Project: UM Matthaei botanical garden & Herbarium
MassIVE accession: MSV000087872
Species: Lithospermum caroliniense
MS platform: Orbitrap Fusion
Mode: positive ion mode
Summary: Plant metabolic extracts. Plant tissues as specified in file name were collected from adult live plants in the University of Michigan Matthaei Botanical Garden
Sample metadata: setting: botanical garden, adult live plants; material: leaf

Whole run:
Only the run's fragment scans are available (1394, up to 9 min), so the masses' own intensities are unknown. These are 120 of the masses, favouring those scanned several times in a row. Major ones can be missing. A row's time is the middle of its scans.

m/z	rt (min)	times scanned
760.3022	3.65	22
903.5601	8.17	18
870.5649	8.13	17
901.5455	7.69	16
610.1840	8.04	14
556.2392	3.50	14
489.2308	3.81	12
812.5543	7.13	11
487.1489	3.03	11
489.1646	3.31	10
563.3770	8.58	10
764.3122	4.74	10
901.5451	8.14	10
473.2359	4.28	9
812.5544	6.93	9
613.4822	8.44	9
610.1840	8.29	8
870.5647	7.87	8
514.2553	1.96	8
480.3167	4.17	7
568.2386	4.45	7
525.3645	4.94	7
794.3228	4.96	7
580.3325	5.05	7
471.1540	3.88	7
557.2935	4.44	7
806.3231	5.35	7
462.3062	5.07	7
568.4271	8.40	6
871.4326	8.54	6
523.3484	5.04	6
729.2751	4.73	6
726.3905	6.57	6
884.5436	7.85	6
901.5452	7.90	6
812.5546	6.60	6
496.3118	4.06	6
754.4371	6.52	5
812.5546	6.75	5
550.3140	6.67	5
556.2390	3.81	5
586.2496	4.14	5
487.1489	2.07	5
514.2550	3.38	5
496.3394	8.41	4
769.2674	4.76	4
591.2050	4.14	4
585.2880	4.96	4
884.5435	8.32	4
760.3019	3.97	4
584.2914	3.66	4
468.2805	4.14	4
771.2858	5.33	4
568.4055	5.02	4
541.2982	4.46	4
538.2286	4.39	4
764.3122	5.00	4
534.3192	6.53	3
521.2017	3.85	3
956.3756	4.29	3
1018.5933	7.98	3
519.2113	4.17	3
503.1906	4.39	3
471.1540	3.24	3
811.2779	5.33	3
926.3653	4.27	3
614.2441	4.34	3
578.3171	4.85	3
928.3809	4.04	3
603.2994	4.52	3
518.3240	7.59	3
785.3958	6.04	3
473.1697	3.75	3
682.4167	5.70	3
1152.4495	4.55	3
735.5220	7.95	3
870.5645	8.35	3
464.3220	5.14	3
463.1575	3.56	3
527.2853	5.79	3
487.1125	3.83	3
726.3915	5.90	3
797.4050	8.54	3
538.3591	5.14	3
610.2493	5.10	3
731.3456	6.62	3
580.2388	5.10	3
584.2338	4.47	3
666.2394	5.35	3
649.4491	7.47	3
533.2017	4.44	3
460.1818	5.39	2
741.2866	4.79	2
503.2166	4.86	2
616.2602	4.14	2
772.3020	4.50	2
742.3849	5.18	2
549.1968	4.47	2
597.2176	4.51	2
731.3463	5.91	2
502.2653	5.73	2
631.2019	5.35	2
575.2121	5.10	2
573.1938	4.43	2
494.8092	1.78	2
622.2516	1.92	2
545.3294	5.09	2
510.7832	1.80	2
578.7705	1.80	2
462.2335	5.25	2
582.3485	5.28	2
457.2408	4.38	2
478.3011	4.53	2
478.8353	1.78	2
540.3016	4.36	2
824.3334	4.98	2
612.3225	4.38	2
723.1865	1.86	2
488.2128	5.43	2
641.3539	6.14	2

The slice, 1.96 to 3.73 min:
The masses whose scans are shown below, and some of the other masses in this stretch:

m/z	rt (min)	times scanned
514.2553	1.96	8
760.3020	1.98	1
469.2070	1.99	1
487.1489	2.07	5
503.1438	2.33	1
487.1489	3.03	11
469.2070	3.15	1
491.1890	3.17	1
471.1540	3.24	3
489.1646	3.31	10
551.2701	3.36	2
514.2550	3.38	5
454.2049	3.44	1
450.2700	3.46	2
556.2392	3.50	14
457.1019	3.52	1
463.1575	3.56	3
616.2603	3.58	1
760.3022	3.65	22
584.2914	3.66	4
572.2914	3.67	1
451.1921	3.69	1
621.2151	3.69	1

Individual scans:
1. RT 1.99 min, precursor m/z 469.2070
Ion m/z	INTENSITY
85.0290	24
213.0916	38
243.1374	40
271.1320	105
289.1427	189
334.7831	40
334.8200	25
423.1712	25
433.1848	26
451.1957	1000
Precursor loses H2O to 451.1957, C6H12O6 to 289.1427. Likely formula C23H32O10 ([M+H]+, ion C23H33O10+). Estimated probability 0.88.

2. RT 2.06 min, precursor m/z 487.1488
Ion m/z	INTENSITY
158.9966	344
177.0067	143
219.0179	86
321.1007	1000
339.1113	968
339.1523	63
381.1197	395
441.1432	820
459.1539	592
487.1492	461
Precursor loses CO to 459.1539, CH2O2 to 441.1432.

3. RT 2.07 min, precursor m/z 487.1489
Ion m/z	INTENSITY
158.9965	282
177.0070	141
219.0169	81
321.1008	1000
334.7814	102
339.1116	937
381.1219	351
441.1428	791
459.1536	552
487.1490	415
Precursor loses CO to 459.1536, CH2O2 to 441.1428.

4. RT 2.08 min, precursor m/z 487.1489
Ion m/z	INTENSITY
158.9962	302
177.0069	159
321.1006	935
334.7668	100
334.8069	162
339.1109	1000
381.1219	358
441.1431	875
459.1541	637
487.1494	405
Precursor loses CO to 459.1541, CH2O2 to 441.1431. Ranked ion formulas (unconfirmed): C19H27N4O9S+, score 0.28.

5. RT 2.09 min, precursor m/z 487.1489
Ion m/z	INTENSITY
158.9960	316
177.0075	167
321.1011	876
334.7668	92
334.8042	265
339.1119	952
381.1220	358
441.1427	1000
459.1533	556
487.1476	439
Precursor loses CO to 459.1533, CH2O2 to 441.1427. Ranked ion formulas (unconfirmed): C19H27N4O9S+, score 0.31.

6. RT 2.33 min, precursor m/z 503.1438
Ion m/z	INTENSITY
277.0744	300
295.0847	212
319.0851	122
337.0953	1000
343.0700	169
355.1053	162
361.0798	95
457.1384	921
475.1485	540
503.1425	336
Precursor loses CO to 475.1485, CH2O2 to 457.1384. Ranked ion formulas (unconfirmed): C19H27N4O10S+, score 0.38.

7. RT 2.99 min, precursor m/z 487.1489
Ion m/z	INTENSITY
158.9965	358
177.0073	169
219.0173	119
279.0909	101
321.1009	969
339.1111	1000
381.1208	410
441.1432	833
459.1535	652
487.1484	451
Precursor loses CO to 459.1535, CH2O2 to 441.1432. Ranked ion formulas (unconfirmed): C19H27N4O9S+, score 0.25.

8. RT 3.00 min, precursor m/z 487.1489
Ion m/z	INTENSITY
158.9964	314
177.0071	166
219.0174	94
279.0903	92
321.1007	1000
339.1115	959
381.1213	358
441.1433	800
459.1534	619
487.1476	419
Precursor loses CO to 459.1534, CH2O2 to 441.1433.

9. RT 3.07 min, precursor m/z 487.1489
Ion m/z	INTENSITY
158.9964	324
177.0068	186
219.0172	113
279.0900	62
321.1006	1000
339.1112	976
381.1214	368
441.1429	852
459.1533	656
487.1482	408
Precursor loses CO to 459.1533, CH2O2 to 441.1429.

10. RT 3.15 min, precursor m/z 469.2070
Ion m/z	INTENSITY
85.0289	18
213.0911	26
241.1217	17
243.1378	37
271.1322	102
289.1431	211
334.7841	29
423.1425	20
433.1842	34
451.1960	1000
Assigned product ions: 451.1960 C23H31O9+, 289.1431 C17H21O4+, 271.1322 C17H19O3+. Likely formula C23H32O10 ([M+H]+, ion C23H33O10+). Estimated probability 0.88.

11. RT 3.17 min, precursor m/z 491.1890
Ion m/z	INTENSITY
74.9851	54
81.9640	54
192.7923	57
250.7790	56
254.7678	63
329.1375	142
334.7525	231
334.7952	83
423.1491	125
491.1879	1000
Elutes with scan 10, and the two masses fit one molecule, C23H32O10, as [M+H]+ there and [M+Na]+ here. The ion is then C23H32NaO10+.

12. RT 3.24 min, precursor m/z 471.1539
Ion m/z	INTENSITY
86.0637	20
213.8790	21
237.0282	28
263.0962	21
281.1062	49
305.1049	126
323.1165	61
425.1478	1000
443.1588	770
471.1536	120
Precursor loses CO to 443.1588, CH2O2 to 425.1478. Ranked ion formulas (unconfirmed): C19H27N4O8S+, score 0.30.

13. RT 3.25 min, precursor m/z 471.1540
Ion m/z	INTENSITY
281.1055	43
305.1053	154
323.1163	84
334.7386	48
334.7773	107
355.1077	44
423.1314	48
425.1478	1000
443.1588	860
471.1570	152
Precursor loses CO to 443.1588, CH2O2 to 425.1478. Ranked ion formulas (unconfirmed): C19H27N4O8S+, score 0.21; C18H31O12S+, score 0.08.

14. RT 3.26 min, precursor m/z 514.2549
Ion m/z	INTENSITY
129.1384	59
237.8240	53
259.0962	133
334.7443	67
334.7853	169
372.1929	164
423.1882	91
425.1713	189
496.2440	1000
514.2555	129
Precursor loses H2O to 496.2440. Best ion formula, uncertain: C27H36N3O7+. Estimated probability 0.66.

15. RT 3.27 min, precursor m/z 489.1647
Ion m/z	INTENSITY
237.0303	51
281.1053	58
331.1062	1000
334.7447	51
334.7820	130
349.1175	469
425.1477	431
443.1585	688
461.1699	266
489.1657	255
Precursor loses CO to 461.1699, CH2O2 to 443.1585, CH2O2 + H2O to 425.1477. Ranked ion formulas (unconfirmed): C19H29N4O9S+, score 0.35.

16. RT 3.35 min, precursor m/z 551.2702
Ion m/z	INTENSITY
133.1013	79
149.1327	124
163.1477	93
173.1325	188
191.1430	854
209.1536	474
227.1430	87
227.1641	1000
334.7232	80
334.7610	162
Assigned ions: 227.1641 C13H23O3+, 209.1536 C13H21O2+, 191.1430 C13H19O+, 173.1325 C13H17+, 163.1477 C12H19+, 149.1327 C11H17+. Likely formula C25H42O13 ([M+H]+, ion C25H43O13+). Estimated probability 0.95.

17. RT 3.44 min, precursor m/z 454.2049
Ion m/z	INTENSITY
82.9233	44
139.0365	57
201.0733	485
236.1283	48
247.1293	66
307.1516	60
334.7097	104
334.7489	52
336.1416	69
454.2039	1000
Ranked ion formulas (unconfirmed): C20H33NNaO9+, score 0.27.

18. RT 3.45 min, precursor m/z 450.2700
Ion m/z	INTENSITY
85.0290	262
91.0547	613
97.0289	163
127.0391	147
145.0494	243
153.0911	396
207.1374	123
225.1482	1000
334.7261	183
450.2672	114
Likely formula C21H36O9 ([M+NH4]+, ion C21H40NO9+). A better scan would help confirm this. Estimated probability 0.87.

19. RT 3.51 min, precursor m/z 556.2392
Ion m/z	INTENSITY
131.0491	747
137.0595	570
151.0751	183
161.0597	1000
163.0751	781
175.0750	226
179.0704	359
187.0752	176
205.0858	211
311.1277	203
Peaks explained: 163.0751 C10H11O2+, 161.0597 C10H9O2+, 137.0595 C8H9O2+, 131.0491 C9H7O+. Tentatively COc1cc(C(OC2OC(CO)C(O)C(O)C2O)C(CO)Oc2ccc(C=CCO)cc2OC)ccc1O or a related isomer (C26H34O12, [M+NH4]+). Estimated probability 0.53.

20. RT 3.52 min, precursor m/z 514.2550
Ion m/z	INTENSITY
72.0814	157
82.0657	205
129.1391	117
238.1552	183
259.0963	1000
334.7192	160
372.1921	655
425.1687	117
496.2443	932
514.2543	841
Precursor loses H2O to 496.2443. By mass alone: 129.1391 C7H17N2+. Ranked ion formulas (unconfirmed): C27H36N3O7+, score 0.68. The first would be C27H35N3O7 as [M+H]+.

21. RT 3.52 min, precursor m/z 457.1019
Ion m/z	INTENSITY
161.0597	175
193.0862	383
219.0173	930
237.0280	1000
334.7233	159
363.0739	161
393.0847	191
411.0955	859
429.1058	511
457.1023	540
Reads as metal adduct ion. Estimated probability 0.77.

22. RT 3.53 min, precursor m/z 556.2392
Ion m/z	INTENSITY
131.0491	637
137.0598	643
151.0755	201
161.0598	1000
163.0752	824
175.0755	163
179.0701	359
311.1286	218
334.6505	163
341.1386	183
Peaks explained: 179.0701 C10H11O3+, 163.0752 C10H11O2+, 161.0598 C10H9O2+, 151.0755 C9H11O2+, 137.0598 C8H9O2+, 131.0491 C9H7O+. Tentatively COc1cc(C(OC2OC(CO)C(O)C(O)C2O)C(CO)Oc2ccc(C=CCO)cc2OC)ccc1O or a related isomer (C26H34O12, [M+NH4]+). Estimated probability 0.53.

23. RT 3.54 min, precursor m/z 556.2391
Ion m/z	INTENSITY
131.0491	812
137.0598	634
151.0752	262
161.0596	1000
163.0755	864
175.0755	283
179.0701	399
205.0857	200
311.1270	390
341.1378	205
Peaks explained: 163.0755 C10H11O2+, 161.0596 C10H9O2+, 131.0491 C9H7O+. Tentatively COc1cc(C(OC2OC(CO)C(O)C(O)C2O)C(CO)Oc2ccc(C=CCO)cc2OC)ccc1O or a related isomer (C26H34O12, [M+NH4]+). Estimated probability 0.53.

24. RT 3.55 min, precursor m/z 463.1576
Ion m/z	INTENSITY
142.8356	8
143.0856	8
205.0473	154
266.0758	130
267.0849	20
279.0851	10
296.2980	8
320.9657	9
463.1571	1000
[M+Na]+ of C21H28O10; best candidate, uncertain: COc1cc(C(O)C(CO)Oc2c(OC)cc(C(O)C(O)CO)cc2OC)ccc1O. Estimated probability 0.60.
Candidates for C21H28O10 [M+Na]+, with the chance of each: COc1cc(C(O)C(CO)Oc2c(OC)cc(C(O)C(O)CO)cc2OC)ccc1O 60%; not listed 40%

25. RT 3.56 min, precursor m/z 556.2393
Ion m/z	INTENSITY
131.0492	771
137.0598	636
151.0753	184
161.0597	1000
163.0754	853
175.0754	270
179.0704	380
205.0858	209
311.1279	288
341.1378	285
Tentatively COc1cc(C(OC2OC(CO)C(O)C(O)C2O)C(CO)Oc2ccc(C=CCO)cc2OC)ccc1O or a related isomer (C26H34O12, [M+NH4]+). Estimated probability 0.53.

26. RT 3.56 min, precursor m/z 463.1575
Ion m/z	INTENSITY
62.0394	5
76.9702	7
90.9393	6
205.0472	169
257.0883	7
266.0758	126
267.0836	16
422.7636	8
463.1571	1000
Peaks explained: 267.0836 C11H16NaO6+, 205.0472 C9H10NaO4+. [M+Na]+ of C21H28O10; best candidate, uncertain: COc1cc(C(O)C(CO)Oc2c(OC)cc(C(O)C(O)CO)cc2OC)ccc1O. Estimated probability 0.60.
Candidates for C21H28O10 [M+Na]+, with the chance of each: COc1cc(C(O)C(CO)Oc2c(OC)cc(C(O)C(O)CO)cc2OC)ccc1O 60%; not listed 40%

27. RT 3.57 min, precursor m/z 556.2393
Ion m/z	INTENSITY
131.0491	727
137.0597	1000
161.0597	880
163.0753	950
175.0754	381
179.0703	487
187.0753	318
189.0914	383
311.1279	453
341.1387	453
Peaks explained: 163.0753 C10H11O2+, 137.0597 C8H9O2+. Tentatively COc1cc(C(OC2OC(CO)C(O)C(O)C2O)C(CO)Oc2ccc(C=CCO)cc2OC)ccc1O or a related isomer (C26H34O12, [M+NH4]+). Estimated probability 0.53.

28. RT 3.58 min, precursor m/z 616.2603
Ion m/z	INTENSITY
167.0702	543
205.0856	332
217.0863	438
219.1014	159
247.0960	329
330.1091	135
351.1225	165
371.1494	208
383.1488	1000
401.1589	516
Fragment formulas: 247.0960 C14H15O4+, 217.0863 C13H13O3+, 205.0856 C12H13O3+, 167.0702 C9H11O3+. Likely formula C28H38O14 ([M+NH4]+, ion C28H42NO14+). Estimated probability 0.99.

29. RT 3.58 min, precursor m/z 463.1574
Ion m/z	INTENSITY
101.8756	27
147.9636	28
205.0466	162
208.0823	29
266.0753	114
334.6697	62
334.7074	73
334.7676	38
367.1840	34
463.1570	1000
[M+Na]+ of C21H28O10; best candidate, uncertain: COc1cc(C(O)C(CO)Oc2c(OC)cc(C(O)C(O)CO)cc2OC)ccc1O. A better scan would help confirm this. Estimated probability 0.55.
Candidates for C21H28O10 [M+Na]+, with the chance of each: COc1cc(C(O)C(CO)Oc2c(OC)cc(C(O)C(O)CO)cc2OC)ccc1O 55%; not listed 45%

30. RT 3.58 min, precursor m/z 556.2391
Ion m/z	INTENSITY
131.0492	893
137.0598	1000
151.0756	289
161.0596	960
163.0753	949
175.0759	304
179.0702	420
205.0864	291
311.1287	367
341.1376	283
Fragment formulas: 161.0596 C10H9O2+, 137.0598 C8H9O2+. Tentatively COc1cc(C(OC2OC(CO)C(O)C(O)C2O)C(CO)Oc2ccc(C=CCO)cc2OC)ccc1O or a related isomer (C26H34O12, [M+NH4]+). Estimated probability 0.53.

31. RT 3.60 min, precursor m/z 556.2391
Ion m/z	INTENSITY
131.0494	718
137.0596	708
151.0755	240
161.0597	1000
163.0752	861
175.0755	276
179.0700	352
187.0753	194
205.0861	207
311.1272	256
Fragments: 179.0700 C10H11O3+, 175.0755 C11H11O2+, 163.0752 C10H11O2+, 161.0597 C10H9O2+, 137.0596 C8H9O2+, 131.0494 C9H7O+. Tentatively COc1cc(C(OC2OC(CO)C(O)C(O)C2O)C(CO)Oc2ccc(C=CCO)cc2OC)ccc1O or a related isomer (C26H34O12, [M+NH4]+). Estimated probability 0.53.

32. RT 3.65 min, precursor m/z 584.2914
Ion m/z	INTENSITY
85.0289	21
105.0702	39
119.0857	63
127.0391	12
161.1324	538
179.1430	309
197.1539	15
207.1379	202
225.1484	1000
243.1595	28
Fragments: 225.1484 C13H21O3+, 179.1430 C12H19O+, 161.1324 C12H17+. Likely formula C25H42O14 ([M+NH4]+, ion C25H46NO14+). Estimated probability 0.98.

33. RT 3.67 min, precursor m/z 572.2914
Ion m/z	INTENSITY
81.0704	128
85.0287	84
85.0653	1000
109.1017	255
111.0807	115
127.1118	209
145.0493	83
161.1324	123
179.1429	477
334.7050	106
By mass alone: 161.1324 C12H17+, 127.1118 C8H15O+, 111.0807 C7H11O+, 109.1017 C8H13+, 85.0287 C4H5O2+.

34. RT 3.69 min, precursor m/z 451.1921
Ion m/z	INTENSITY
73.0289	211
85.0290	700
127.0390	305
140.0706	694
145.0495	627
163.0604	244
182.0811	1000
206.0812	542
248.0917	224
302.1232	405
Assigned product ions: 182.0811 C9H12NO3+, 145.0495 C6H9O4+, 140.0706 C7H10NO2+, 85.0290 C4H5O2+. Likely formula C18H27NO11 ([M+NH4]+, ion C18H31N2O11+). Estimated probability 0.96.

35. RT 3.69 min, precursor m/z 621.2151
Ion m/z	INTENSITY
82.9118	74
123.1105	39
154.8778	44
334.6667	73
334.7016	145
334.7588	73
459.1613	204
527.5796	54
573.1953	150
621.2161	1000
Precursor loses C6H10O5 to 459.1613. Best ion formula, uncertain: C28H38NaO14+.

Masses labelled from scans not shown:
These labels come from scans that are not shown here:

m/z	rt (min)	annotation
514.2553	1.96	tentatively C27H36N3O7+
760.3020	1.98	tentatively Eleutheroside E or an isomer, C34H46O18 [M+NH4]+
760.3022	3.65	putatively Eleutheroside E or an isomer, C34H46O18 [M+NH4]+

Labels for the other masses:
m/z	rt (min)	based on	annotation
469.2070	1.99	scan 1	probably C23H32O10 [M+H]+
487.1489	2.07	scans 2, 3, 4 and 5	unknown
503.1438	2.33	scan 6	unknown
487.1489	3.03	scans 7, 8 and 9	unknown
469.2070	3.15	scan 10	probably C23H32O10 [M+H]+
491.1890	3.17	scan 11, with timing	probably [M+Na]+ of the molecule that gives 469.2070 (C23H32O10)
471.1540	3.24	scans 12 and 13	unknown
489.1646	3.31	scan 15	unknown
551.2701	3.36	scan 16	probably C25H42O13 [M+H]+
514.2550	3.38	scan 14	tentatively C27H36N3O7+
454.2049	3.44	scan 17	unknown
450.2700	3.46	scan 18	probably C21H36O9 [M+NH4]+
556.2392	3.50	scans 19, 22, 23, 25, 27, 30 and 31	tentatively COc1cc(C(OC2OC(CO)C(O)C(O)C2O)C(CO)Oc2ccc(C=CCO)cc2OC)ccc1O or an isomer, C26H34O12 [M+NH4]+
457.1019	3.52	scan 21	probably a metal adduct ion
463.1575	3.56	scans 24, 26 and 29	tentatively COc1cc(C(O)C(CO)Oc2c(OC)cc(C(O)C(O)CO)cc2OC)ccc1O, C21H28O10 [M+Na]+
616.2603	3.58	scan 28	probably C28H38O14 [M+NH4]+
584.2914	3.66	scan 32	probably C25H42O14 [M+NH4]+
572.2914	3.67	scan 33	unknown
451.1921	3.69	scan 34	probably C18H27NO11 [M+NH4]+
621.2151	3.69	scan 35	tentatively C28H38NaO14+

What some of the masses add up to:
- At 3.15 min, 2 masses probably come from one molecule, C23H32O10: 469.2070 [M+H]+ and 491.1890 [M+Na]+.